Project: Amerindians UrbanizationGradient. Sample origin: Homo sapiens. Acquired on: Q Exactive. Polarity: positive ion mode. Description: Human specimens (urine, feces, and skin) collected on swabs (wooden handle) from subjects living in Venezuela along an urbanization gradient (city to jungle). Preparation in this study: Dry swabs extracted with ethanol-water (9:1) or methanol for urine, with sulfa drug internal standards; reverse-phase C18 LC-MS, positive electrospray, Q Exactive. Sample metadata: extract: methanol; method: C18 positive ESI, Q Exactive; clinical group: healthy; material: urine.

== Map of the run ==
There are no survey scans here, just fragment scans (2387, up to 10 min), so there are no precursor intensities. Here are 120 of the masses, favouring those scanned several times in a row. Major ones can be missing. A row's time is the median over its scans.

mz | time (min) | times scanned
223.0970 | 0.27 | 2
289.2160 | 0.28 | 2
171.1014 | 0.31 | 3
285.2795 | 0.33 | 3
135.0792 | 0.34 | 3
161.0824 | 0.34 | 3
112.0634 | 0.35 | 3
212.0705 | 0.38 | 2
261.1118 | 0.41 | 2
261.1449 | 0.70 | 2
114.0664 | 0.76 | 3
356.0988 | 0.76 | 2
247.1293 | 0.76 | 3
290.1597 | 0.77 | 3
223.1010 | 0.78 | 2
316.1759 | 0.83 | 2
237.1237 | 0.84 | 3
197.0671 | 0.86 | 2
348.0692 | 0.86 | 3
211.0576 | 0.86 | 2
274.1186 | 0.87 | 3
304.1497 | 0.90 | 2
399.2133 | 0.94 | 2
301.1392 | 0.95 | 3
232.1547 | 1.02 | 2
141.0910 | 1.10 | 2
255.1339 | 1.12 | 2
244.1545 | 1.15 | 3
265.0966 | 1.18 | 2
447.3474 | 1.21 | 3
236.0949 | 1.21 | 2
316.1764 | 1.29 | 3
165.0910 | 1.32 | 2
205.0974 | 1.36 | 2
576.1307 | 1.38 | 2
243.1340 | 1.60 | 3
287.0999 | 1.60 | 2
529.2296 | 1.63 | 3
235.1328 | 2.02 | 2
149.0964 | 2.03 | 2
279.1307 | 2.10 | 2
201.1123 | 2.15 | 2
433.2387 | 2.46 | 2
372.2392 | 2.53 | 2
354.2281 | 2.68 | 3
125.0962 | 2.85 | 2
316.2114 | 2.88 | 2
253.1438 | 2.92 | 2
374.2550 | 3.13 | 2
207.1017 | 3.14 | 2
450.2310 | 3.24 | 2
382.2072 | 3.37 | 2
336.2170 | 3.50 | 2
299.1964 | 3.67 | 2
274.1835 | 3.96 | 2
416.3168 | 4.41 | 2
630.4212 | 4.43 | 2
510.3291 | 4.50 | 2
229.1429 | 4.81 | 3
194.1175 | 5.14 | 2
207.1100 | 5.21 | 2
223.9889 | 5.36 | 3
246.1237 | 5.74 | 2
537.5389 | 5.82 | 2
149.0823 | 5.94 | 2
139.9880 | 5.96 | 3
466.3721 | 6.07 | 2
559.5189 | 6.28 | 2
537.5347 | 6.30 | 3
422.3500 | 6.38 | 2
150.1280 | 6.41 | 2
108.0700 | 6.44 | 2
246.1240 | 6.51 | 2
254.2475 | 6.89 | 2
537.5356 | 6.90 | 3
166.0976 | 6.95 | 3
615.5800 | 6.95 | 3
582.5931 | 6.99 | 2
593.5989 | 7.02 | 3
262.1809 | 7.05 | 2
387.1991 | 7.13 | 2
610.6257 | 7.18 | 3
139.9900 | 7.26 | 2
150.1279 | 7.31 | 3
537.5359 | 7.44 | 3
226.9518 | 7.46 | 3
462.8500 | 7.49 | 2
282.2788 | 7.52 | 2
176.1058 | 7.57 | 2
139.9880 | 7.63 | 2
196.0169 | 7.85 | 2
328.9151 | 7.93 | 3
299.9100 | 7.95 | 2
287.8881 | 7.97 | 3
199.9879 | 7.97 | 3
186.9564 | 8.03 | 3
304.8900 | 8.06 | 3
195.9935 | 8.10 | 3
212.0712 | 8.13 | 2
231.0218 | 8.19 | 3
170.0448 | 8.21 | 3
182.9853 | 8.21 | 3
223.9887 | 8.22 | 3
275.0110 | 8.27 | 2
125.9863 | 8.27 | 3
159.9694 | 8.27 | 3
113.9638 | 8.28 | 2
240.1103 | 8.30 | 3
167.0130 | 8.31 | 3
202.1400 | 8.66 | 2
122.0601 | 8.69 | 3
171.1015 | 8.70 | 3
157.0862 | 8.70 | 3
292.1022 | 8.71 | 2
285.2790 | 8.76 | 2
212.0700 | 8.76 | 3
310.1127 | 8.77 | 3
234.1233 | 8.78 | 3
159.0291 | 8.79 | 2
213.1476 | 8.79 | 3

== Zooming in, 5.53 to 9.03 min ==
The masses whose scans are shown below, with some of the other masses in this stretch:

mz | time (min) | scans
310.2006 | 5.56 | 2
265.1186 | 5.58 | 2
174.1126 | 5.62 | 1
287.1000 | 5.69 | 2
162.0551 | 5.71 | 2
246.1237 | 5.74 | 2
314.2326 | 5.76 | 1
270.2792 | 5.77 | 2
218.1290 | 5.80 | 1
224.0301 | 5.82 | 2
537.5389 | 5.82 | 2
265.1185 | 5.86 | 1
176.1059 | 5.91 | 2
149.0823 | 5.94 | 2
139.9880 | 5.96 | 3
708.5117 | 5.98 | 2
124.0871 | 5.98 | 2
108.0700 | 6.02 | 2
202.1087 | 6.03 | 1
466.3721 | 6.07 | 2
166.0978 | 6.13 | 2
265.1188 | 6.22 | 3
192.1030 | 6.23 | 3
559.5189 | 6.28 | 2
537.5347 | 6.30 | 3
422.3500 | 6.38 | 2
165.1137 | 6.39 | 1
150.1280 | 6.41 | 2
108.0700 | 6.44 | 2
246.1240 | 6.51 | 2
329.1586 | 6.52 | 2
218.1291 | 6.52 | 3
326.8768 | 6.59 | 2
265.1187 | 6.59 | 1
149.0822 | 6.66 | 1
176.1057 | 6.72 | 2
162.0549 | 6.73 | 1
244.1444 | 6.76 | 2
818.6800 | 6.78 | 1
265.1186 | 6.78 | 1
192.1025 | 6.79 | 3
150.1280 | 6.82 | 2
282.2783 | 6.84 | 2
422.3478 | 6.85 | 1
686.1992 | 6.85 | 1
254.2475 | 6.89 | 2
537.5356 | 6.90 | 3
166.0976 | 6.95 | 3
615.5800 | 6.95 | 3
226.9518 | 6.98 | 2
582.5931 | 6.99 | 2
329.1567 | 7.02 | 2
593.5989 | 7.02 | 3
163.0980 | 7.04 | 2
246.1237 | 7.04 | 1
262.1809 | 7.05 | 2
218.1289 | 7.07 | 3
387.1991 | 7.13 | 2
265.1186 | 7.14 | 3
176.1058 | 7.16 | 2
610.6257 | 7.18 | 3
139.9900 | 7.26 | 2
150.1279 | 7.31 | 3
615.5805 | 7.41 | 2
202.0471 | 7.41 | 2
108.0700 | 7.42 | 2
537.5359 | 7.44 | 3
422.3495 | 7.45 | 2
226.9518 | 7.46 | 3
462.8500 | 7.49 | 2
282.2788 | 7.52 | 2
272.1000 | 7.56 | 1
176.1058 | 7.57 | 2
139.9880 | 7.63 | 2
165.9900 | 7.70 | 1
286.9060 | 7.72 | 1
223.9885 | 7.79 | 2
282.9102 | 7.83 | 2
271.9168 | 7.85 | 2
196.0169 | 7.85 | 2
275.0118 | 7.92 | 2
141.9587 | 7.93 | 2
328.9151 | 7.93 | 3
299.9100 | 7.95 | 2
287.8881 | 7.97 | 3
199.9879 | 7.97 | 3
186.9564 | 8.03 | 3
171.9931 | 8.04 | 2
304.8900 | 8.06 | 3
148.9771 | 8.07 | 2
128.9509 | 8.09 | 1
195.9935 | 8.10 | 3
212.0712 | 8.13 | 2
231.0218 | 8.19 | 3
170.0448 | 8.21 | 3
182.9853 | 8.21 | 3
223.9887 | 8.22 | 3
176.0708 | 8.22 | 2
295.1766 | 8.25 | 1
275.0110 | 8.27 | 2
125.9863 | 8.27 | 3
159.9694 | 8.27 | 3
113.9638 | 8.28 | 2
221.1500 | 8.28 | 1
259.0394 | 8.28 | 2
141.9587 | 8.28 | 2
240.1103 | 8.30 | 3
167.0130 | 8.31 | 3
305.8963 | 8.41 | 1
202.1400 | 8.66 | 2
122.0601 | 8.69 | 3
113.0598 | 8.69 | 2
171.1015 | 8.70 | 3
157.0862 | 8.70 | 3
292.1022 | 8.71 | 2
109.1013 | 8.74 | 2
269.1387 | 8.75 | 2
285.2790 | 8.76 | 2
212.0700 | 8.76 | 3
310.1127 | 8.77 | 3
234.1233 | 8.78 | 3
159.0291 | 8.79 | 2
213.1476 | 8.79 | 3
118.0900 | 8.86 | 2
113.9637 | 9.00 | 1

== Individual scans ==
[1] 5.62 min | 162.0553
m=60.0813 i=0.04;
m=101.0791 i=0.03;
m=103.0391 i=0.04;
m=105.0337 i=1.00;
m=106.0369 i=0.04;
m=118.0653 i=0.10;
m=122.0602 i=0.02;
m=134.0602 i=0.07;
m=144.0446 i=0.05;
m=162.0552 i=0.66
The ion is C9H8NO2+. Estimated probability 0.99.
Peak formulas, by exact mass:
m/z 162.0552 C9H8NO2+ (precursor)
m/z 144.0446 C9H6NO+ (H2O lost)
m/z 134.0602 C8H8NO+ (CO lost)
m/z 118.0653 C8H8N+ (CO2 lost)
m/z 105.0337 C7H5O+ (C2H3NO lost)

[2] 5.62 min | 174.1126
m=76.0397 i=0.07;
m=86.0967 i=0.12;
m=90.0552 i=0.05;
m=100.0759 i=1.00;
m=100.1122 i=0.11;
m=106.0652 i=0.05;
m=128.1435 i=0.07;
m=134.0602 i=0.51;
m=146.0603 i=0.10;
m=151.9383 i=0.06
Ion C8H16NO3+, likely [M+H]+ of C8H15NO3; structure open. Estimated probability 0.97.
Peak formulas, by exact mass:
m/z 106.0652 C7H8N+
m/z 100.1122 C6H14N+ (C2H2O3 lost)
m/z 100.0759 C5H10NO+ (C3H6O2 lost)
m/z 90.0552 C3H8NO2+ (C5H8O lost)
m/z 86.0967 C5H12N+ (C3H4O3 lost)
m/z 76.0397 C2H6NO2+ (C6H10O lost)

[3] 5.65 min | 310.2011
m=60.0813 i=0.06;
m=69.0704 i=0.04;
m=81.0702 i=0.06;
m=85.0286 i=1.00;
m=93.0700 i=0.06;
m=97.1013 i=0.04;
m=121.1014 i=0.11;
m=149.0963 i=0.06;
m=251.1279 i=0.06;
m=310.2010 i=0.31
Lipid: CAR 10:3 (C17H27NO4, [M+H]+).
Peak formulas, by exact mass:
m/z 310.2010 C17H28NO4+ (precursor)
m/z 251.1279 C14H19O4+ (C3H9N lost)
m/z 149.0963 C10H13O+ (C7H15NO3 lost)
m/z 121.1014 C9H13+ (C8H15NO4 lost)
m/z 93.0700 C7H9+
m/z 85.0286 C4H5O2+
m/z 81.0702 C6H9+
m/z 69.0704 C5H9+
m/z 60.0813 C3H10N+

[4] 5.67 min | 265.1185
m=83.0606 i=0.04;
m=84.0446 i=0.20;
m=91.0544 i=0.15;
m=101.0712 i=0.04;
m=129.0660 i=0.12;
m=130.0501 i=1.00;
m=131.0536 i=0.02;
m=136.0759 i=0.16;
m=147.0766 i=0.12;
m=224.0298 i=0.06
Putatively Phenylacetylglutamine (C13H16N2O4, [M+H]+): NC(=O)CCC(NC(=O)Cc1ccccc1)C(=O)O. Belongs to Organic acids and derivatives / Carboxylic acids and derivatives.
Peak formulas, by exact mass:
m/z 147.0766 C5H11N2O3+ (piece *NC(CCC(N)=O)C(=O)O)
m/z 136.0759 C8H10NO+ (piece *NC(=O)Cc1ccccc1)
m/z 130.0501 C5H8NO3+ (piece *C(CCC(N)=O)C(=O)O)
m/z 129.0660 C5H9N2O2+ (C8H8O2 lost)
m/z 101.0712 C4H9N2O+ (C9H8O3 lost)
m/z 91.0544 C7H7+ benzyl/tropylium
m/z 84.0446 C4H6NO+ (C9H11NO3 lost)
m/z 83.0606 C4H7N2+ (C9H10O4 lost)

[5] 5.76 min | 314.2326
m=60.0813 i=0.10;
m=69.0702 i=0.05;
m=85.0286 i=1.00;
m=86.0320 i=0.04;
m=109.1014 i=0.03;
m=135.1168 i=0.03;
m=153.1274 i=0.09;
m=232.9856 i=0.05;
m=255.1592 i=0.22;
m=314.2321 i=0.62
Fragments are those of a acylcarnitine. Mass fits CAR 10:1, C17H31NO4, as [M+H]+.
Peak formulas, by exact mass:
m/z 314.2321 C17H32NO4+ (precursor)
m/z 255.1592 C14H23O4+ (C3H9N lost)
m/z 153.1274 C10H17O+ (C7H15NO3 lost)
m/z 85.0286 C4H5O2+
m/z 69.0702 C5H9+
m/z 60.0813 C3H10N+

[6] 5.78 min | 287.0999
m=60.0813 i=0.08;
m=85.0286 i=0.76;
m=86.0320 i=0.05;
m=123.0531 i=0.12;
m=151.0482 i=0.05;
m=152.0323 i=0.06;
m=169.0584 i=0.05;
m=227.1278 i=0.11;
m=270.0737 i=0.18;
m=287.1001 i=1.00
C13H16N2O4, seen as [M+Na]+; assigned to Phenylacetylglutamine, NC(=O)CCC(NC(=O)Cc1ccccc1)C(=O)O. Estimated probability 0.95. Class: Carboxylic acids and derivatives.
Peak formulas, by exact mass:
m/z 287.1001 C13H16N2NaO4+ (precursor)
m/z 270.0737 C13H13NNaO4+ (NH3 lost)
m/z 169.0584 C5H10N2NaO3+ (C8H6O lost)
m/z 152.0323 C5H7NNaO3+ (C8H9NO lost)
m/z 151.0482 C5H8N2NaO2+ (C8H8O2 lost)
m/z 123.0531 C4H8N2NaO+ (C9H8O3 lost)
m/z 85.0286 C4H5O2+
m/z 60.0813 C3H10N+
Chance of each structure for C13H16N2O4 [M+Na]+:
Phenylacetylglutamine, NC(=O)CCC(NC(=O)Cc1ccccc1)C(=O)O, p=0.95
something else, p=0.05

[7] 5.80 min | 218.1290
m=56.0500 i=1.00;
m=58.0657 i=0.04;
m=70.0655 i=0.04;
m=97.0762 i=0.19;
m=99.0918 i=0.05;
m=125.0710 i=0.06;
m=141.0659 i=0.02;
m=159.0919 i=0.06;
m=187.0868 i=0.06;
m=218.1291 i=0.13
Level 2: Noramidopyrine | C12H15N3O | [M+H]+ | CNc1c(C)n(C)n(-c2ccccc2)c1=O Regioisomers cannot be ruled out by MS2. Belongs to Organoheterocyclic compounds / Azoles.
Peak formulas, by exact mass:
m/z 218.1291 C12H16N3O+ (precursor)
m/z 159.0919 C10H11N2+ (C2H5NO lost)
m/z 97.0762 C5H9N2+ (C7H7NO lost)
m/z 70.0655 C4H8N+ (C8H8N2O lost)
m/z 58.0657 C3H8N+ (C9H8N2O lost)
m/z 56.0500 C3H6N+ (C9H10N2O lost)

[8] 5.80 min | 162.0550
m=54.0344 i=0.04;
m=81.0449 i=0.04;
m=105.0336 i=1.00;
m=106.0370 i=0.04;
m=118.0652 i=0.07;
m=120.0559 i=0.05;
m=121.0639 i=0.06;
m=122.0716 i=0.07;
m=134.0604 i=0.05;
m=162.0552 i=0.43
The ion is C9H8NO2+. Estimated probability 1.00.
Peak formulas, by exact mass:
m/z 162.0552 C9H8NO2+ (precursor)
m/z 134.0604 C8H8NO+ (CO lost)
m/z 118.0652 C8H8N+ (CO2 lost)
m/z 105.0336 C7H5O+ (C2H3NO lost)
m/z 54.0344 C3H4N+ (C6H4O2 lost)

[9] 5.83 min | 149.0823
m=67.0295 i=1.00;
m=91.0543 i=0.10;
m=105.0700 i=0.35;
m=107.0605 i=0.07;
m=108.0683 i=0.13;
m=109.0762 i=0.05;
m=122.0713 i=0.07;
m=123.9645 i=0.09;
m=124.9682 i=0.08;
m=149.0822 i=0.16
The ion is C7H9N4+. Estimated probability 1.00.
Peak formulas, by exact mass:
m/z 149.0822 C7H9N4+ (precursor)
m/z 122.0713 C6H8N3+ (HCN lost)
m/z 109.0762 C6H9N2+ (CN2 lost)
m/z 108.0683 C6H8N2+•
m/z 107.0605 C6H7N2+ (CH2N2 lost)
m/z 67.0295 C3H3N2+ (C4H6N2 lost)
Chance of each structure for C7H8N4 [M+H]+:
(2,6-dimethylpyrimidin-4-yl)cyanamide, Cc1cc(NC#N)nc(C)n1, p=0.44
(4,6-Dimethylpyrimidin-2-yl)cyanamide, Cc1cc(C)nc(NC#N)n1, p=0.12
5,7-dimethyl-[1,2,4]triazolo[1,5-a]pyrimidine, Cc1cc(C)n2ncnc2n1, p=0.09
something else, p=0.35

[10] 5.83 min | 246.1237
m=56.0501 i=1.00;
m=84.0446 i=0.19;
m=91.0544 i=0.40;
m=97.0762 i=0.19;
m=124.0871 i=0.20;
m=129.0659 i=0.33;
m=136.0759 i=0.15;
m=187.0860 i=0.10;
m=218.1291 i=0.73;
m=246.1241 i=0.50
The ion is C13H16N3O2+. Estimated probability 0.99.
Peak formulas, by exact mass:
m/z 246.1241 C13H16N3O2+ (precursor)
m/z 218.1291 C12H16N3O+ (CO lost)
m/z 187.0860 C11H11N2O+ (C2H5NO lost)
m/z 136.0759 C8H10NO+ (C5H6N2O lost)
m/z 129.0659 C5H9N2O2+ (C8H7N lost)
m/z 124.0871 C6H10N3+ (C7H6O2 lost)
m/z 97.0762 C5H9N2+ (C8H7NO2 lost)
m/z 91.0544 C7H7+ (C6H9N3O2 lost)
m/z 84.0446 C4H6NO+ (C9H10N2O lost)
m/z 56.0501 C3H6N+ (C10H10N2O2 lost)
Chance of each structure for C13H15N3O2 [M+H]+:
Cc1c(N(C)C=O)c(=O)n(-c2ccccc2)n1C, p=0.26
something else, p=0.74

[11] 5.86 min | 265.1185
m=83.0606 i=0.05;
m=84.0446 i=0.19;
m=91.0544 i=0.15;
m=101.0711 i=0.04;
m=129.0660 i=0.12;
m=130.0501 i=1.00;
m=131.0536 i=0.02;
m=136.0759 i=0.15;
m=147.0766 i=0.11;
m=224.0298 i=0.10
C13H16N2O4, seen as [M+H]+. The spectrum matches Phenylacetylglutamine, NC(=O)CCC(NC(=O)Cc1ccccc1)C(=O)O (MSI level 2). Class: Organic acids and derivatives / Carboxylic acids and derivatives.
Peak formulas, by exact mass:
m/z 147.0766 C5H11N2O3+ (piece *NC(CCC(N)=O)C(=O)O)
m/z 136.0759 C8H10NO+ (piece *NC(=O)Cc1ccccc1)
m/z 130.0501 C5H8NO3+ (piece *C(CCC(N)=O)C(=O)O)
m/z 129.0660 C5H9N2O2+ (C8H8O2 lost)
m/z 101.0711 C4H9N2O+ (C9H8O3 lost)
m/z 91.0544 C7H7+ benzyl/tropylium
m/z 84.0446 C4H6NO+ (C9H11NO3 lost)
m/z 83.0606 C4H7N2+ (C9H10O4 lost)

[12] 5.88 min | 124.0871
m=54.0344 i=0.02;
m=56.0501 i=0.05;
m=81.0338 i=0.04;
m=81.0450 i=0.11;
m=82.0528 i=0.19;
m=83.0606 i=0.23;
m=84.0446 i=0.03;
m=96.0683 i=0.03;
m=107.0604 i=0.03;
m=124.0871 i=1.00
The ion is C6H10N3+. Estimated probability 1.00.
Peak formulas, by exact mass:
m/z 124.0871 C6H10N3+ (precursor)
m/z 107.0604 C6H7N2+ (NH3 lost)
m/z 83.0606 C4H7N2+ (C2H3N lost)
m/z 81.0450 C4H5N2+ (C2H5N lost)
m/z 56.0501 C3H6N+ (C3H4N2 lost)
m/z 54.0344 C3H4N+ (C3H6N2 lost)

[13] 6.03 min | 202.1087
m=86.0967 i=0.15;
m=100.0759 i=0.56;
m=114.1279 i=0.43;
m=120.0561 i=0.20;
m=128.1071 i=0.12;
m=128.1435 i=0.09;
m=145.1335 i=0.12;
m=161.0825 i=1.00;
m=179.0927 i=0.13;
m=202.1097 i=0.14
The ion is C10H12N5+.

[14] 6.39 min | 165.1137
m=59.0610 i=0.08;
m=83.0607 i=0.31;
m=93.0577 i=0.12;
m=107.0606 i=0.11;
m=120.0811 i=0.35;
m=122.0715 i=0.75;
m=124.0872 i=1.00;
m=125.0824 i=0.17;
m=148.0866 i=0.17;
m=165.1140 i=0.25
The ion is C8H13N4+. Estimated probability 1.00.
Peak formulas, by exact mass:
m/z 165.1140 C8H13N4+ (precursor)
m/z 148.0866 C8H10N3+ (NH3 lost)
m/z 125.0824 C5H9N4+ (C3H4 lost)
m/z 124.0872 C6H10N3+ (C2H3N lost)
m/z 122.0715 C6H8N3+ (C2H5N lost)
m/z 107.0606 C6H7N2+ (C2H6N2 lost)
m/z 93.0577 C6H7N+•
m/z 83.0607 C4H7N2+ (C4H6N2 lost)
m/z 59.0610 C2H7N2+ (C6H6N2 lost)

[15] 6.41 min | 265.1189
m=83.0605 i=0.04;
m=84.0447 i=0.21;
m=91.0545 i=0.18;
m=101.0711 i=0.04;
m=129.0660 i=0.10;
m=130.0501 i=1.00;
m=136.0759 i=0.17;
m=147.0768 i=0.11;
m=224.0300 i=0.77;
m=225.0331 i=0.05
C13H16N2O4, seen as [M+H]+; assigned to Phenylacetylglutamine, NC(=O)CCC(NC(=O)Cc1ccccc1)C(=O)O. Estimated probability 1.00. Class: Carboxylic acids and derivatives.
Peak formulas, by exact mass:
m/z 147.0768 C5H11N2O3+ (piece *NC(CCC(N)=O)C(=O)O)
m/z 136.0759 C8H10NO+ (piece *NC(=O)Cc1ccccc1)
m/z 130.0501 C5H8NO3+ (piece *C(CCC(N)=O)C(=O)O)
m/z 129.0660 C5H9N2O2+ (C8H8O2 lost)
m/z 91.0545 C7H7+ benzyl/tropylium
m/z 84.0447 C4H6NO+ (C9H11NO3 lost)
Chance of each structure for C13H16N2O4 [M+H]+:
Phenylacetylglutamine, NC(=O)CCC(NC(=O)Cc1ccccc1)C(=O)O, p=1.00
something else, p=0.00

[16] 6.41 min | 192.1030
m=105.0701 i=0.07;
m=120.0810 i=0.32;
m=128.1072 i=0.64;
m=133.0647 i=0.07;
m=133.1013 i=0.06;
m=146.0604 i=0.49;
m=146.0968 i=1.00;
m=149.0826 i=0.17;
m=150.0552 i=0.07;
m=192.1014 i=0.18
The ion is C11H14NO2+. Estimated probability 1.00.
Peak formulas, by exact mass:
m/z 192.1014 C11H14NO2+ (precursor)
m/z 150.0552 C8H8NO2+ (C3H6 lost)
m/z 146.0968 C10H12N+ (CH2O2 lost)
m/z 146.0604 C9H8NO+ (C2H6O lost)
m/z 133.1013 C10H13+ (CHNO2 lost)
m/z 133.0647 C9H9O+ (C2H5NO lost)
m/z 120.0810 C8H10N+ (C3H4O2 lost)
m/z 105.0701 C8H9+ (C3H5NO2 lost)

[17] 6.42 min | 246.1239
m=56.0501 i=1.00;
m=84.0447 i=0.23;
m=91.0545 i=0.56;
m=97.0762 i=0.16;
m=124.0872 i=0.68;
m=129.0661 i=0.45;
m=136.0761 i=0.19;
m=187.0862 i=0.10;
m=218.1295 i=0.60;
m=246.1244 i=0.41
The ion is C13H16N3O2+. Estimated probability 0.99.
Peak formulas, by exact mass:
m/z 246.1244 C13H16N3O2+ (precursor)
m/z 218.1295 C12H16N3O+ (CO lost)
m/z 187.0862 C11H11N2O+ (C2H5NO lost)
m/z 136.0761 C8H10NO+ (C5H6N2O lost)
m/z 129.0661 C5H9N2O2+ (C8H7N lost)
m/z 124.0872 C6H10N3+ (C7H6O2 lost)
m/z 97.0762 C5H9N2+ (C8H7NO2 lost)
m/z 91.0545 C7H7+ (C6H9N3O2 lost)
m/z 84.0447 C4H6NO+ (C9H10N2O lost)
m/z 56.0501 C3H6N+ (C10H10N2O2 lost)
Chance of each structure for C13H15N3O2 [M+H]+:
Cc1c(N(C)C=O)c(=O)n(-c2ccccc2)n1C, p=0.26
something else, p=0.74

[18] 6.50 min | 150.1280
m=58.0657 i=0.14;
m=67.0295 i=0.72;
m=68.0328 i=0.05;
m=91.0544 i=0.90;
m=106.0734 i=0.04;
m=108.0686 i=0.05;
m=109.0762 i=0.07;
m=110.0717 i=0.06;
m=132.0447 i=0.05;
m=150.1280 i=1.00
The ion is C10H16N+. Estimated probability 1.00. Class: Benzene and substituted derivatives.
Peak formulas, by exact mass:
m/z 150.1280 C10H16N+ (precursor)
m/z 91.0544 C7H7+ (C3H9N lost)
m/z 58.0657 C3H8N+ (C7H8 lost)

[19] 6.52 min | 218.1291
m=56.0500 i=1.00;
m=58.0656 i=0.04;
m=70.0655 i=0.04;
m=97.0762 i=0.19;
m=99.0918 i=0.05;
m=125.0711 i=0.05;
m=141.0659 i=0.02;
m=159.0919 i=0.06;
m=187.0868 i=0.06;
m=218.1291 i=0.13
Level 2: Noramidopyrine | C12H15N3O | [M+H]+ | CNc1c(C)n(C)n(-c2ccccc2)c1=O. (Organoheterocyclic compounds / Azoles).
Peak formulas, by exact mass:
m/z 218.1291 C12H16N3O+ (precursor)
m/z 159.0919 C10H11N2+ (C2H5NO lost)
m/z 97.0762 C5H9N2+ (C7H7NO lost)
m/z 70.0655 C4H8N+ (C8H8N2O lost)
m/z 58.0656 C3H8N+ (C9H8N2O lost)
m/z 56.0500 C3H6N+ (C9H10N2O lost)

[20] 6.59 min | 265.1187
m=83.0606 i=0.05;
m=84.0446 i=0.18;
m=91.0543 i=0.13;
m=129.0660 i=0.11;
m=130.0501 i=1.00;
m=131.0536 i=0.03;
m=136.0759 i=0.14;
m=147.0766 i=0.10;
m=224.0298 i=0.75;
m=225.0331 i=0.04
C13H16N2O4, seen as [M+H]+; assigned to Phenylacetylglutamine, NC(=O)CCC(NC(=O)Cc1ccccc1)C(=O)O. Estimated probability 1.00. Class: Carboxylic acids and derivatives.
Peak formulas, by exact mass:
m/z 147.0766 C5H11N2O3+ (piece *NC(CCC(N)=O)C(=O)O)
m/z 136.0759 C8H10NO+ (piece *NC(=O)Cc1ccccc1)
m/z 130.0501 C5H8NO3+ (piece *C(CCC(N)=O)C(=O)O)
m/z 129.0660 C5H9N2O2+ (C8H8O2 lost)
m/z 91.0543 C7H7+ benzyl/tropylium
m/z 84.0446 C4H6NO+ (C9H11NO3 lost)
m/z 83.0606 C4H7N2+ (C9H10O4 lost)
Chance of each structure for C13H16N2O4 [M+H]+:
Phenylacetylglutamine, NC(=O)CCC(NC(=O)Cc1ccccc1)C(=O)O, p=1.00
something else, p=0.00

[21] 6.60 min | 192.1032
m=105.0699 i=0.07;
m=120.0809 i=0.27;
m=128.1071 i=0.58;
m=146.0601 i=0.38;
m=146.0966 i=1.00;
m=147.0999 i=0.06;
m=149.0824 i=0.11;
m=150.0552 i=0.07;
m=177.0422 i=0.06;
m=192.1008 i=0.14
The ion is C11H14NO2+. Estimated probability 1.00.
Peak formulas, by exact mass:
m/z 192.1008 C11H14NO2+ (precursor)
m/z 150.0552 C8H8NO2+ (C3H6 lost)
m/z 146.0966 C10H12N+ (CH2O2 lost)
m/z 146.0601 C9H8NO+ (C2H6O lost)
m/z 120.0809 C8H10N+ (C3H4O2 lost)
m/z 105.0699 C8H9+ (C3H5NO2 lost)

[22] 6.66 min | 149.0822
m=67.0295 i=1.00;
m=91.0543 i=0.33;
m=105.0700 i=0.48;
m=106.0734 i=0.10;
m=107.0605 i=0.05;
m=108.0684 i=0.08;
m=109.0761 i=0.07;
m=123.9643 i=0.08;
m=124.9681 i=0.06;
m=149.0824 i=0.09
The ion is C7H9N4+. Estimated probability 1.00.
Peak formulas, by exact mass:
m/z 149.0824 C7H9N4+ (precursor)
m/z 109.0761 C6H9N2+ (CN2 lost)
m/z 107.0605 C6H7N2+ (CH2N2 lost)
m/z 67.0295 C3H3N2+ (C4H6N2 lost)
Chance of each structure for C7H8N4 [M+H]+:
(2,6-dimethylpyrimidin-4-yl)cyanamide, Cc1cc(NC#N)nc(C)n1, p=0.44
(4,6-Dimethylpyrimidin-2-yl)cyanamide, Cc1cc(C)nc(NC#N)n1, p=0.12
5,7-dimethyl-[1,2,4]triazolo[1,5-a]pyrimidine, Cc1cc(C)n2ncnc2n1, p=0.09
something else, p=0.35

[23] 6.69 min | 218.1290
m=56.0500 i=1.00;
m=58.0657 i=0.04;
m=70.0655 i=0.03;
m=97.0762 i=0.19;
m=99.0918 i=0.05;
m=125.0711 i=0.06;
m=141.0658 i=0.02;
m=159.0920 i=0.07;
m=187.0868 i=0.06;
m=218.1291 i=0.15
[M+H]+, C12H15N3O, n1(-c2ccccc2)c(=O)c(NC)c(C)n1C, Noramidopyrine [level 2]. (Organoheterocyclic compounds / Azoles).
Peak formulas, by exact mass:
m/z 218.1291 C12H16N3O+ (precursor)
m/z 159.0920 C10H11N2+ (C2H5NO lost)
m/z 97.0762 C5H9N2+ (C7H7NO lost)
m/z 70.0655 C4H8N+ (C8H8N2O lost)
m/z 58.0657 C3H8N+ (C9H8N2O lost)
m/z 56.0500 C3H6N+ (C9H10N2O lost)

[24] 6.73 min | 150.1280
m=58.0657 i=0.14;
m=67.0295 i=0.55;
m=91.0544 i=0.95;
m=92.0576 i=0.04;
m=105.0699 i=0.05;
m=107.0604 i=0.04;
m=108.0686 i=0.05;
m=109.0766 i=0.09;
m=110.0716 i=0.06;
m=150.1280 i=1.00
The ion is C10H16N+. Estimated probability 1.00. Class: Benzene and substituted derivatives.
Peak formulas, by exact mass:
m/z 150.1280 C10H16N+ (precursor)
m/z 105.0699 C8H9+ (C2H7N lost)
m/z 91.0544 C7H7+ (C3H9N lost)
m/z 58.0657 C3H8N+ (C7H8 lost)

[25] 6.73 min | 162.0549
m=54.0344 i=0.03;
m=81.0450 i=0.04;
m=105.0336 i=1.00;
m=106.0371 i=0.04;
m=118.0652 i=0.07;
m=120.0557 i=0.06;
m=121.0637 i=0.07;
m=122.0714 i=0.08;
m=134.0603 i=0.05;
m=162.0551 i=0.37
The ion is C9H8NO2+. Estimated probability 1.00.
Peak formulas, by exact mass:
m/z 162.0551 C9H8NO2+ (precursor)
m/z 134.0603 C8H8NO+ (CO lost)
m/z 118.0652 C8H8N+ (CO2 lost)
m/z 105.0336 C7H5O+ (C2H3NO lost)

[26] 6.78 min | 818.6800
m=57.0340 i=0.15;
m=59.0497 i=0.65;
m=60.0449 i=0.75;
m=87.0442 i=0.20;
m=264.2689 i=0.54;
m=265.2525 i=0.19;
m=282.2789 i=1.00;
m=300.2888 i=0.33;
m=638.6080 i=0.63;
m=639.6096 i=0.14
By mass alone: 87.0442 C4H7O2+, 60.0449 C2H6NO+, 59.0497 C3H7O+, 57.0340 C3H5O+.

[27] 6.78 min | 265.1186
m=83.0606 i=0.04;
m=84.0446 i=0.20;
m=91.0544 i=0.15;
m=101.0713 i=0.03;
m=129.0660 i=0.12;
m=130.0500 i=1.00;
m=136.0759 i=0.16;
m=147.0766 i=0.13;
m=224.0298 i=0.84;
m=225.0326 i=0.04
C13H16N2O4, seen as [M+H]+; assigned to Phenylacetylglutamine, NC(=O)CCC(NC(=O)Cc1ccccc1)C(=O)O. Estimated probability 1.00. Class: Carboxylic acids and derivatives.
Peak formulas, by exact mass:
m/z 147.0766 C5H11N2O3+ (piece *NC(CCC(N)=O)C(=O)O)
m/z 136.0759 C8H10NO+ (piece *NC(=O)Cc1ccccc1)
m/z 130.0500 C5H8NO3+ (piece *C(CCC(N)=O)C(=O)O)
m/z 129.0660 C5H9N2O2+ (C8H8O2 lost)
m/z 91.0544 C7H7+ benzyl/tropylium
m/z 84.0446 C4H6NO+ (C9H11NO3 lost)
Chance of each structure for C13H16N2O4 [M+H]+:
Phenylacetylglutamine, NC(=O)CCC(NC(=O)Cc1ccccc1)C(=O)O, p=1.00
something else, p=0.00

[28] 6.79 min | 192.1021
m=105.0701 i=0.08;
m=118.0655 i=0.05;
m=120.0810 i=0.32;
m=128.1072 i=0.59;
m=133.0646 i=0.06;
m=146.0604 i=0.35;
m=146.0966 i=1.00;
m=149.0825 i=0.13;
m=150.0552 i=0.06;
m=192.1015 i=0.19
The ion is C11H14NO2+. Estimated probability 1.00.
Peak formulas, by exact mass:
m/z 192.1015 C11H14NO2+ (precursor)
m/z 150.0552 C8H8NO2+ (C3H6 lost)
m/z 146.0966 C10H12N+ (CH2O2 lost)
m/z 146.0604 C9H8NO+ (C2H6O lost)
m/z 133.0646 C9H9O+ (C2H5NO lost)
m/z 120.0810 C8H10N+ (C3H4O2 lost)
m/z 118.0655 C8H8N+ (C3H6O2 lost)
m/z 105.0701 C8H9+ (C3H5NO2 lost)

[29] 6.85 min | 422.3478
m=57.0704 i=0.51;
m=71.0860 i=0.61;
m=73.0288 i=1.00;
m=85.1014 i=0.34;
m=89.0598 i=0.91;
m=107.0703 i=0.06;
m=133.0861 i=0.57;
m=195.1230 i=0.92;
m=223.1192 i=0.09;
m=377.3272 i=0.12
Ion C22H48NO6+, likely [M+NH4]+ of C22H44O6; structure open. Estimated probability 0.94. Class: Carboxylic acids and derivatives.
Peak formulas, by exact mass:
m/z 377.3272 C21H45O5+ (CH3NO lost)
m/z 195.1230 C8H19O5+
m/z 107.0703 C4H11O3+
m/z 85.1014 C6H13+
m/z 73.0288 C3H5O2+
m/z 71.0860 C5H11+
m/z 57.0704 C4H9+
Chance of each structure for C22H44O6 [M+NH4]+:
CCCCCCCCCCCCCOCCOCCOCCOCCOC=O (in silico), p=0.20
something else, p=0.80

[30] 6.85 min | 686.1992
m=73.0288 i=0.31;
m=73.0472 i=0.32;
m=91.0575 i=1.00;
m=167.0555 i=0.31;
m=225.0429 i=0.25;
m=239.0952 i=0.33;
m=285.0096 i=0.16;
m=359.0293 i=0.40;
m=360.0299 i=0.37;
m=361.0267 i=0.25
Likely siloxane background ion. Estimated probability 0.95.

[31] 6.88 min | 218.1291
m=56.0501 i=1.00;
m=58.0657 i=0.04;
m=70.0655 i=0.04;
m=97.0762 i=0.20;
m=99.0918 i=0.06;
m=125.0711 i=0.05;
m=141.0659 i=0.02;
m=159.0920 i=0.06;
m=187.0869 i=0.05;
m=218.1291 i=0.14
C12H15N3O, seen as [M+H]+. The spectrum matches Noramidopyrine, CNc1c(C)n(C)n(-c2ccccc2)c1=O (MSI level 2). No standard was run, so an isomer is possible. (Organoheterocyclic compounds > Azoles).
Peak formulas, by exact mass:
m/z 218.1291 C12H16N3O+ (precursor)
m/z 159.0920 C10H11N2+ (C2H5NO lost)
m/z 97.0762 C5H9N2+ (C7H7NO lost)
m/z 70.0655 C4H8N+ (C8H8N2O lost)
m/z 58.0657 C3H8N+ (C9H8N2O lost)
m/z 56.0501 C3H6N+ (C9H10N2O lost)

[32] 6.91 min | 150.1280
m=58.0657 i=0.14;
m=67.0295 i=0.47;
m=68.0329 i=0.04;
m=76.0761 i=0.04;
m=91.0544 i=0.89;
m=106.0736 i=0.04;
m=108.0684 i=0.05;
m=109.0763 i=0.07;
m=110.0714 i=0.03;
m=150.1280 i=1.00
The ion is C10H16N+. Estimated probability 1.00. Class: Benzene and substituted derivatives.
Peak formulas, by exact mass:
m/z 150.1280 C10H16N+ (precursor)
m/z 91.0544 C7H7+ (C3H9N lost)
m/z 58.0657 C3H8N+ (C7H8 lost)

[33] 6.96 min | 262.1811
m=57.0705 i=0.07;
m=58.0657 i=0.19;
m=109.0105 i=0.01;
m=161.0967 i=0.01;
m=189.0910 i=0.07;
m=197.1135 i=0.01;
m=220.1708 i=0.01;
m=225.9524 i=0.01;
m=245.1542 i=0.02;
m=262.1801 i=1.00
The ion is C16H24NO2+. Estimated probability 1.00.
Peak formulas, by exact mass:
m/z 262.1801 C16H24NO2+ (precursor)
m/z 245.1542 C16H21O2+ (NH3 lost)
m/z 220.1708 C14H22NO+ (C2H2O lost)
m/z 189.0910 C12H13O2+ (C4H11N lost)
m/z 161.0967 C11H13O+ (C5H11NO lost)
m/z 58.0657 C3H8N+
m/z 57.0705 C4H9+

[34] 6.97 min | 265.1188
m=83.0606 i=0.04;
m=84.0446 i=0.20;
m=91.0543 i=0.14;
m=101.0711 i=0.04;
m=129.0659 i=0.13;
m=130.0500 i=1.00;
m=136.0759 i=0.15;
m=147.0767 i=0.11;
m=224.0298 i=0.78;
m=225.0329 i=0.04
C13H16N2O4, seen as [M+H]+; assigned to Phenylacetylglutamine, NC(=O)CCC(NC(=O)Cc1ccccc1)C(=O)O. Estimated probability 1.00. Class: Carboxylic acids and derivatives.
Peak formulas, by exact mass:
m/z 147.0767 C5H11N2O3+ (piece *NC(CCC(N)=O)C(=O)O)
m/z 136.0759 C8H10NO+ (piece *NC(=O)Cc1ccccc1)
m/z 130.0500 C5H8NO3+ (piece *C(CCC(N)=O)C(=O)O)
m/z 129.0659 C5H9N2O2+ (C8H8O2 lost)
m/z 101.0711 C4H9N2O+ (C9H8O3 lost)
m/z 91.0543 C7H7+ benzyl/tropylium
m/z 84.0446 C4H6NO+ (C9H11NO3 lost)
m/z 83.0606 C4H7N2+ (C9H10O4 lost)
Chance of each structure for C13H16N2O4 [M+H]+:
Phenylacetylglutamine, NC(=O)CCC(NC(=O)Cc1ccccc1)C(=O)O, p=1.00
something else, p=0.00

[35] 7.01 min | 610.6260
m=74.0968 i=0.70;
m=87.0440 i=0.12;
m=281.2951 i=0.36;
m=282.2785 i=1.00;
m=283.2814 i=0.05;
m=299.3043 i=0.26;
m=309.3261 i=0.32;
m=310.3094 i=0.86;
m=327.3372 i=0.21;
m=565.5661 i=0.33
The ion is C38H80N3O2+. Another ion of the same compound would help confirm this. Estimated probability 0.91.
Peak formulas, by exact mass:
m/z 565.5661 C36H73N2O2+ (C2H7N lost)
m/z 327.3372 C20H43N2O+
m/z 310.3094 C20H40NO+
m/z 309.3261 C20H41N2+
m/z 282.2785 C18H36NO+
m/z 281.2951 C18H37N2+
m/z 87.0440 C4H7O2+
m/z 74.0968 C4H12N+

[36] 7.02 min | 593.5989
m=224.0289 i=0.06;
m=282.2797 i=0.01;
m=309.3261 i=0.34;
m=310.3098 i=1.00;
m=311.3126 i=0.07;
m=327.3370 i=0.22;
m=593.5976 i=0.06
The ion is C38H77N2O2+. Estimated probability 1.00. Class: Fatty Acyls.
Peak formulas, by exact mass:
m/z 593.5976 C38H77N2O2+ (precursor)
m/z 327.3370 C20H43N2O+
m/z 310.3098 C20H40NO+
m/z 309.3261 C20H41N2+

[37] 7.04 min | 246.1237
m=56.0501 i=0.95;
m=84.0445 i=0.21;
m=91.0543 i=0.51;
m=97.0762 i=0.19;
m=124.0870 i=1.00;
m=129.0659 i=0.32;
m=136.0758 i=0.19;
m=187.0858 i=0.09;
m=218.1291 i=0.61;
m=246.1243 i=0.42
The ion is C13H16N3O2+. Estimated probability 0.99.
Peak formulas, by exact mass:
m/z 246.1243 C13H16N3O2+ (precursor)
m/z 218.1291 C12H16N3O+ (CO lost)
m/z 136.0758 C8H10NO+ (C5H6N2O lost)
m/z 129.0659 C5H9N2O2+ (C8H7N lost)
m/z 124.0870 C6H10N3+ (C7H6O2 lost)
m/z 97.0762 C5H9N2+ (C8H7NO2 lost)
m/z 91.0543 C7H7+ (C6H9N3O2 lost)
m/z 84.0445 C4H6NO+ (C9H10N2O lost)
m/z 56.0501 C3H6N+ (C10H10N2O2 lost)
Chance of each structure for C13H15N3O2 [M+H]+:
Cc1c(N(C)C=O)c(=O)n(-c2ccccc2)n1C, p=0.26
something else, p=0.74

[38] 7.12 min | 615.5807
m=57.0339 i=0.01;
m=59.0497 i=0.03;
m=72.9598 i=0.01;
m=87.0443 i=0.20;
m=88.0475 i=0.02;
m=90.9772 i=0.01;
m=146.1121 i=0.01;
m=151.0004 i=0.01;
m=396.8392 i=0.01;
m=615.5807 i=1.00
Tentatively CCCCCCCCCCCCCCCCCC(=O)NCCNC(=O)CCCCCCCCCCCCCCCCC or a related isomer (C38H76N2O2, [M+Na]+). Another ion of the same compound would help confirm this. Estimated probability 0.68.
Peak formulas, by exact mass:
m/z 615.5807 C38H76N2NaO2+ (precursor)
m/z 87.0443 C4H7O2+
m/z 59.0497 C3H7O+
m/z 57.0339 C3H5O+

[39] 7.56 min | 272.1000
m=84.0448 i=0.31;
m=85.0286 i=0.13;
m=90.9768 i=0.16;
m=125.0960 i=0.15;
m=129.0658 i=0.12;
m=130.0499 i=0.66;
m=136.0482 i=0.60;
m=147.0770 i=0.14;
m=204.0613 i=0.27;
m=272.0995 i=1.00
Ion C12H15N3NaO3+, likely [M+Na]+ of C12H15N3O3; structure open. Another ion of the same compound would help confirm this. Estimated probability 0.71.
Peak formulas, by exact mass:
m/z 272.0995 C12H15N3NaO3+ (precursor)
m/z 147.0770 C5H11N2O3+ (C7H4NNa lost)
m/z 136.0482 C4H7N3NaO+ (C8H8O2 lost)
m/z 130.0499 C5H8NO3+ (C7H7N2Na lost)
m/z 129.0658 C5H9N2O2+ (C7H6NNaO lost)
m/z 125.0960 C8H13O+ (C4H2N3NaO2 lost)
m/z 85.0286 C4H5O2+ (C8H10N3NaO lost)
m/z 84.0448 C4H6NO+ (C8H9N2NaO2 lost)

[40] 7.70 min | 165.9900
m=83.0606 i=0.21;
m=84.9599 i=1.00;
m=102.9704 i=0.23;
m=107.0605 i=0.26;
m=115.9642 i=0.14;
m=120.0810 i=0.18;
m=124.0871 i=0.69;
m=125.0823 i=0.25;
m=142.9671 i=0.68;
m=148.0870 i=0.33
Not annotated.

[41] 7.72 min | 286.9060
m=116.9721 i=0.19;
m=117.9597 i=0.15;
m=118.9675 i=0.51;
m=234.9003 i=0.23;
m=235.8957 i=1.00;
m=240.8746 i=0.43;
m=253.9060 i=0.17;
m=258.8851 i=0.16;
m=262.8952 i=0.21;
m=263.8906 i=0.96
Likely inorganic or metal-containing ion. Estimated probability 0.80.

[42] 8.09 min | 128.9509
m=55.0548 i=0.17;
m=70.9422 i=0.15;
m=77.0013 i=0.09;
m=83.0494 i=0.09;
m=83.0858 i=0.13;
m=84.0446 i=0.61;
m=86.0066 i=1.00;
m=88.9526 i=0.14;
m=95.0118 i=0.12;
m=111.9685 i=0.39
Unassigned.

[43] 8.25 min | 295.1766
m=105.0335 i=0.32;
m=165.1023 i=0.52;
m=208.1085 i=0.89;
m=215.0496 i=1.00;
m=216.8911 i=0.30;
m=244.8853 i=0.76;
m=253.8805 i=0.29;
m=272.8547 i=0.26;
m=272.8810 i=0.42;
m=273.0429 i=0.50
No confident match or formula.

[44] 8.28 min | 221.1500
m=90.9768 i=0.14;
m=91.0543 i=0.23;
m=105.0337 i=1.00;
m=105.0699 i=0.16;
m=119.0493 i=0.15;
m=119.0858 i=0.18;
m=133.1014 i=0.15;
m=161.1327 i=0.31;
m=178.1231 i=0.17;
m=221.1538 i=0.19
Best ion formula, uncertain: C12H22NaO2+. This spectrum alone may not be enough to confirm it.

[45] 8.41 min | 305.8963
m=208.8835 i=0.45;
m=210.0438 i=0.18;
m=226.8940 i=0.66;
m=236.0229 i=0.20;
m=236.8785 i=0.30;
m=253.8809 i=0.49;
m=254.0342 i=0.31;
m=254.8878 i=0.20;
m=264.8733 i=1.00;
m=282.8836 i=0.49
Likely inorganic or metal-containing ion. Estimated probability 0.80.

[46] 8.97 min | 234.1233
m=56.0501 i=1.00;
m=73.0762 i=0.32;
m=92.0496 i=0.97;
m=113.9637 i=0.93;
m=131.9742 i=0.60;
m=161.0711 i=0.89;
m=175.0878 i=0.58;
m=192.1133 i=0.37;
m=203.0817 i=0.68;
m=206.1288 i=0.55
Best ion formula, uncertain: C12H16N3O2+. Estimated probability 0.78.
Peak formulas, by exact mass:
m/z 206.1288 C11H16N3O+ (CO lost)
m/z 203.0817 C11H11N2O2+ (CH5N lost)
m/z 192.1133 C10H14N3O+ (C2H2O lost)
m/z 175.0878 C10H11N2O+ (C2H5NO lost)
m/z 161.0711 C9H9N2O+ (C3H7NO lost)
m/z 92.0496 C6H6N+ (C6H10N2O2 lost)
m/z 73.0762 C3H9N2+ (C9H7NO2 lost)
m/z 56.0501 C3H6N+ (C9H10N2O2 lost)

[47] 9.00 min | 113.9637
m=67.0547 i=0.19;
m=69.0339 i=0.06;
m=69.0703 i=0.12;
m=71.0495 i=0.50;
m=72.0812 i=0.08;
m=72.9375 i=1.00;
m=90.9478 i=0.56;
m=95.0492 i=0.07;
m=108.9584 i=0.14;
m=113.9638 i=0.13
Reads as iron adduct ion (FeC2H4NO+). A better scan would help confirm this. Estimated probability 0.95.

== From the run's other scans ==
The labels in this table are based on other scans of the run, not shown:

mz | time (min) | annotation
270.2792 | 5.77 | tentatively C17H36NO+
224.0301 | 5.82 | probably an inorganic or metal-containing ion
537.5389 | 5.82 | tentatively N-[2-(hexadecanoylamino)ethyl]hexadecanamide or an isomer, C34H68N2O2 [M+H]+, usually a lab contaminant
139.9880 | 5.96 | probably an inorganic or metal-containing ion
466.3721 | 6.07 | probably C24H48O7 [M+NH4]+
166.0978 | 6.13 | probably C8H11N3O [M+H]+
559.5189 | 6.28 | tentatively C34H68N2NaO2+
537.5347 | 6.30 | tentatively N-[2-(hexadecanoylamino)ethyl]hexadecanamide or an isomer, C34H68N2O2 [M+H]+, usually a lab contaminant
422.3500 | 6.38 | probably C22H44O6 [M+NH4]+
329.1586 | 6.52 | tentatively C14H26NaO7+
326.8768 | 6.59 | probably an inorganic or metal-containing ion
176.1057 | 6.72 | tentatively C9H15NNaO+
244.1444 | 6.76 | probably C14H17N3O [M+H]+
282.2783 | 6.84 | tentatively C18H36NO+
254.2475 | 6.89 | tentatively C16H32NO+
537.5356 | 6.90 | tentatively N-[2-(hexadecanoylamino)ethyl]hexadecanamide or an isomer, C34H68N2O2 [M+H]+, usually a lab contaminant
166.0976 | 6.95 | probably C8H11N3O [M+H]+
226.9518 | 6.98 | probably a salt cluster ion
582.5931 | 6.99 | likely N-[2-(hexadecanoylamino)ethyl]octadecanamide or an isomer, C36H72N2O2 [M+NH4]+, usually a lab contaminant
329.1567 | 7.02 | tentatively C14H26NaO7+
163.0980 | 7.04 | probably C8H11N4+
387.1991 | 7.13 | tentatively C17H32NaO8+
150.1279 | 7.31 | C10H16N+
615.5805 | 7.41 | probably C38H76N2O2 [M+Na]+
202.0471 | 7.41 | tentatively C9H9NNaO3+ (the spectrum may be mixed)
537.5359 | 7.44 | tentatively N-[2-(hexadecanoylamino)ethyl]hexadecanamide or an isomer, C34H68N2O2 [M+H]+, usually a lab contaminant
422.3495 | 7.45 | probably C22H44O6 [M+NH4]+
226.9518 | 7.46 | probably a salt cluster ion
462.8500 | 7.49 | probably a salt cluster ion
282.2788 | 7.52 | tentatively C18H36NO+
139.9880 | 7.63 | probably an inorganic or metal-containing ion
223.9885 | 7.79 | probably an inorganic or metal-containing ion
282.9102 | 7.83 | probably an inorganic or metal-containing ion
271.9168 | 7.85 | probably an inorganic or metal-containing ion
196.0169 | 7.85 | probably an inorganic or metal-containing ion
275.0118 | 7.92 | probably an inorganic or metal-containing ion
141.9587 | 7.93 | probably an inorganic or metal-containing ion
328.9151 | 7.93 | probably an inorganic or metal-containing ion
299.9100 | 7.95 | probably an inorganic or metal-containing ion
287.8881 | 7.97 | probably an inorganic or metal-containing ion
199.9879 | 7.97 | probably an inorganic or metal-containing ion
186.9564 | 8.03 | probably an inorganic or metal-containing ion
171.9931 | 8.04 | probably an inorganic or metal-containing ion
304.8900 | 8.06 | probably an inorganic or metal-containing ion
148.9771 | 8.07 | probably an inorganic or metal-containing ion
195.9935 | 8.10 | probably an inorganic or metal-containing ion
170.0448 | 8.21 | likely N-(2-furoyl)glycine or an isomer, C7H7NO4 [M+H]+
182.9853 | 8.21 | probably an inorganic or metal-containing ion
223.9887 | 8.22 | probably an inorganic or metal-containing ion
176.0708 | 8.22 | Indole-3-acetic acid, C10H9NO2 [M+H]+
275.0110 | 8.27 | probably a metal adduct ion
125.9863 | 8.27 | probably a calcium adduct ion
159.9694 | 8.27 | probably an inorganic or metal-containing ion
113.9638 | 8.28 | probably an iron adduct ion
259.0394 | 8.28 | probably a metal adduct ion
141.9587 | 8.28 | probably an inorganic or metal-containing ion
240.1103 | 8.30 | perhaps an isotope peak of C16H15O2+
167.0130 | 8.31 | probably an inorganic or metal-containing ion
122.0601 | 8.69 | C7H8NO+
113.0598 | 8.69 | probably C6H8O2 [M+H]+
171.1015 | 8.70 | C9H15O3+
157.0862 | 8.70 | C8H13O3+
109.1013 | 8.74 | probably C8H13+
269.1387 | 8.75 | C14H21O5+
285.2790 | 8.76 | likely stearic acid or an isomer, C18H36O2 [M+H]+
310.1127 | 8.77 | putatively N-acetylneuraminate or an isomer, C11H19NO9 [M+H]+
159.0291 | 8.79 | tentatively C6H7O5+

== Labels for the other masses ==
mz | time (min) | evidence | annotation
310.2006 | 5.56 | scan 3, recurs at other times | CAR 10:3, C17H27NO4 [M+H]+ (perhaps background, or a peak's tail)
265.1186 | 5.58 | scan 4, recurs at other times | putatively Phenylacetylglutamine, C13H16N2O4 [M+H]+ (perhaps background, or a peak's tail)
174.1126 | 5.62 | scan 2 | probably C8H15NO3 [M+H]+
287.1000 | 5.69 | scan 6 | Phenylacetylglutamine, C13H16N2O4 [M+Na]+
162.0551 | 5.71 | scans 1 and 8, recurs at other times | C9H8NO2+ (perhaps background, or a peak's tail)
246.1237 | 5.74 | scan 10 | C13H16N3O2+
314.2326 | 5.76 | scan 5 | CAR 10:1, C17H31NO4 [M+H]+
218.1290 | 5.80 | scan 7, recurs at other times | putatively Noramidopyrine, C12H15N3O [M+H]+ (perhaps background, or a peak's tail)
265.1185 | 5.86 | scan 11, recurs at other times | putatively Phenylacetylglutamine, C13H16N2O4 [M+H]+ (perhaps background, or a peak's tail)
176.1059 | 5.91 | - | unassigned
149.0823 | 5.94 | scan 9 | C7H9N4+
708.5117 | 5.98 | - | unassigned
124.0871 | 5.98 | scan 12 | C6H10N3+
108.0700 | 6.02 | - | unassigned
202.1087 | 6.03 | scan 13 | probably C10H12N5+
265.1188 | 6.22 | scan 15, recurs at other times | Phenylacetylglutamine, C13H16N2O4 [M+H]+ (perhaps background, or a peak's tail)
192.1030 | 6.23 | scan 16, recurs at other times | C11H14NO2+ (perhaps background, or a peak's tail)
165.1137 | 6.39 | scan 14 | C8H13N4+
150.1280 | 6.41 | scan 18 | C10H16N+
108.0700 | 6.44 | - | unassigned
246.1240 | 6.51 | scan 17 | C13H16N3O2+
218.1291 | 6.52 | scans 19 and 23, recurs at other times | putatively Noramidopyrine, C12H15N3O [M+H]+ (perhaps background, or a peak's tail)
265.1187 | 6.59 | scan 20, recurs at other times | Phenylacetylglutamine, C13H16N2O4 [M+H]+ (perhaps background, or a peak's tail)
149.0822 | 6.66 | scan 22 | C7H9N4+
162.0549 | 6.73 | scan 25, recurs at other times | C9H8NO2+ (perhaps background, or a peak's tail)
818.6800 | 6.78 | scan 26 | unassigned
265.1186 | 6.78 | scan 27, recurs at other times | Phenylacetylglutamine, C13H16N2O4 [M+H]+ (perhaps background, or a peak's tail)
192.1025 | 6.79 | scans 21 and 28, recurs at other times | C11H14NO2+ (perhaps background, or a peak's tail)
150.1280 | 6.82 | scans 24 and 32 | C10H16N+
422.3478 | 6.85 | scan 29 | probably C22H44O6 [M+NH4]+
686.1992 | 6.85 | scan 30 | probably a siloxane background ion
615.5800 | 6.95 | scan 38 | tentatively CCCCCCCCCCCCCCCCCC(=O)NCCNC(=O)CCCCCCCCCCCCCCCCC or an isomer, C38H76N2O2 [M+Na]+, usually a lab contaminant
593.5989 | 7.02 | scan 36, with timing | probably [M+H]+ of the molecule that gives 615.5800 (C38H76N2O2), usually a lab contaminant
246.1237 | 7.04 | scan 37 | C13H16N3O2+
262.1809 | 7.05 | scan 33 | C16H24NO2+
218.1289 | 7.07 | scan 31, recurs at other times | putatively Noramidopyrine, C12H15N3O [M+H]+ (perhaps background, or a peak's tail)
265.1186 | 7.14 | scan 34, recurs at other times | Phenylacetylglutamine, C13H16N2O4 [M+H]+ (perhaps background, or a peak's tail)
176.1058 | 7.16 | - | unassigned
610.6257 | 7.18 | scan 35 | probably C38H80N3O2+
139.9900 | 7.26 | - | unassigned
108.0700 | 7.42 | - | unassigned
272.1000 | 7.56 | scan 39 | probably C12H15N3O3 [M+Na]+
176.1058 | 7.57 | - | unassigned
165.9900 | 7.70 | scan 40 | unassigned
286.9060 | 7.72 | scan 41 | probably an inorganic or metal-containing ion
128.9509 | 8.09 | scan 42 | unassigned
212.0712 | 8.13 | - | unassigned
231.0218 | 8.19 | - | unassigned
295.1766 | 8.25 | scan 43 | unassigned
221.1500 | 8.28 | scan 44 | tentatively C12H22NaO2+
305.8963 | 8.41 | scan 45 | probably an inorganic or metal-containing ion
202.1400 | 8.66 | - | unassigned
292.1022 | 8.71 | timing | probably [M+H-H2O]+ of the molecule that gives 310.1127 (putatively N-acetylneuraminate or an isomer)
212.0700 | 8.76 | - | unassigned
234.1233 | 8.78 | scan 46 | tentatively C12H16N3O2+
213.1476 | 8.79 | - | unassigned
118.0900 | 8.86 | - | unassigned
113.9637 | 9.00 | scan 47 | probably an iron adduct ion

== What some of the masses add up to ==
- At 6.95 min, 2 masses probably come from one molecule, tentatively CCCCCCCCCCCCCCCCCC(=O)NCCNC(=O)CCCCCCCCCCCCCCCCC or an isomer (C38H76N2O2), usually a lab contaminant: 615.5800 [M+Na]+ and 593.5989 [M+H]+.
- At 8.77 min, 2 masses probably come from one molecule, putatively N-acetylneuraminate or an isomer (C11H19NO9): 310.1127 [M+H]+ and 292.1022 [M+H-H2O]+.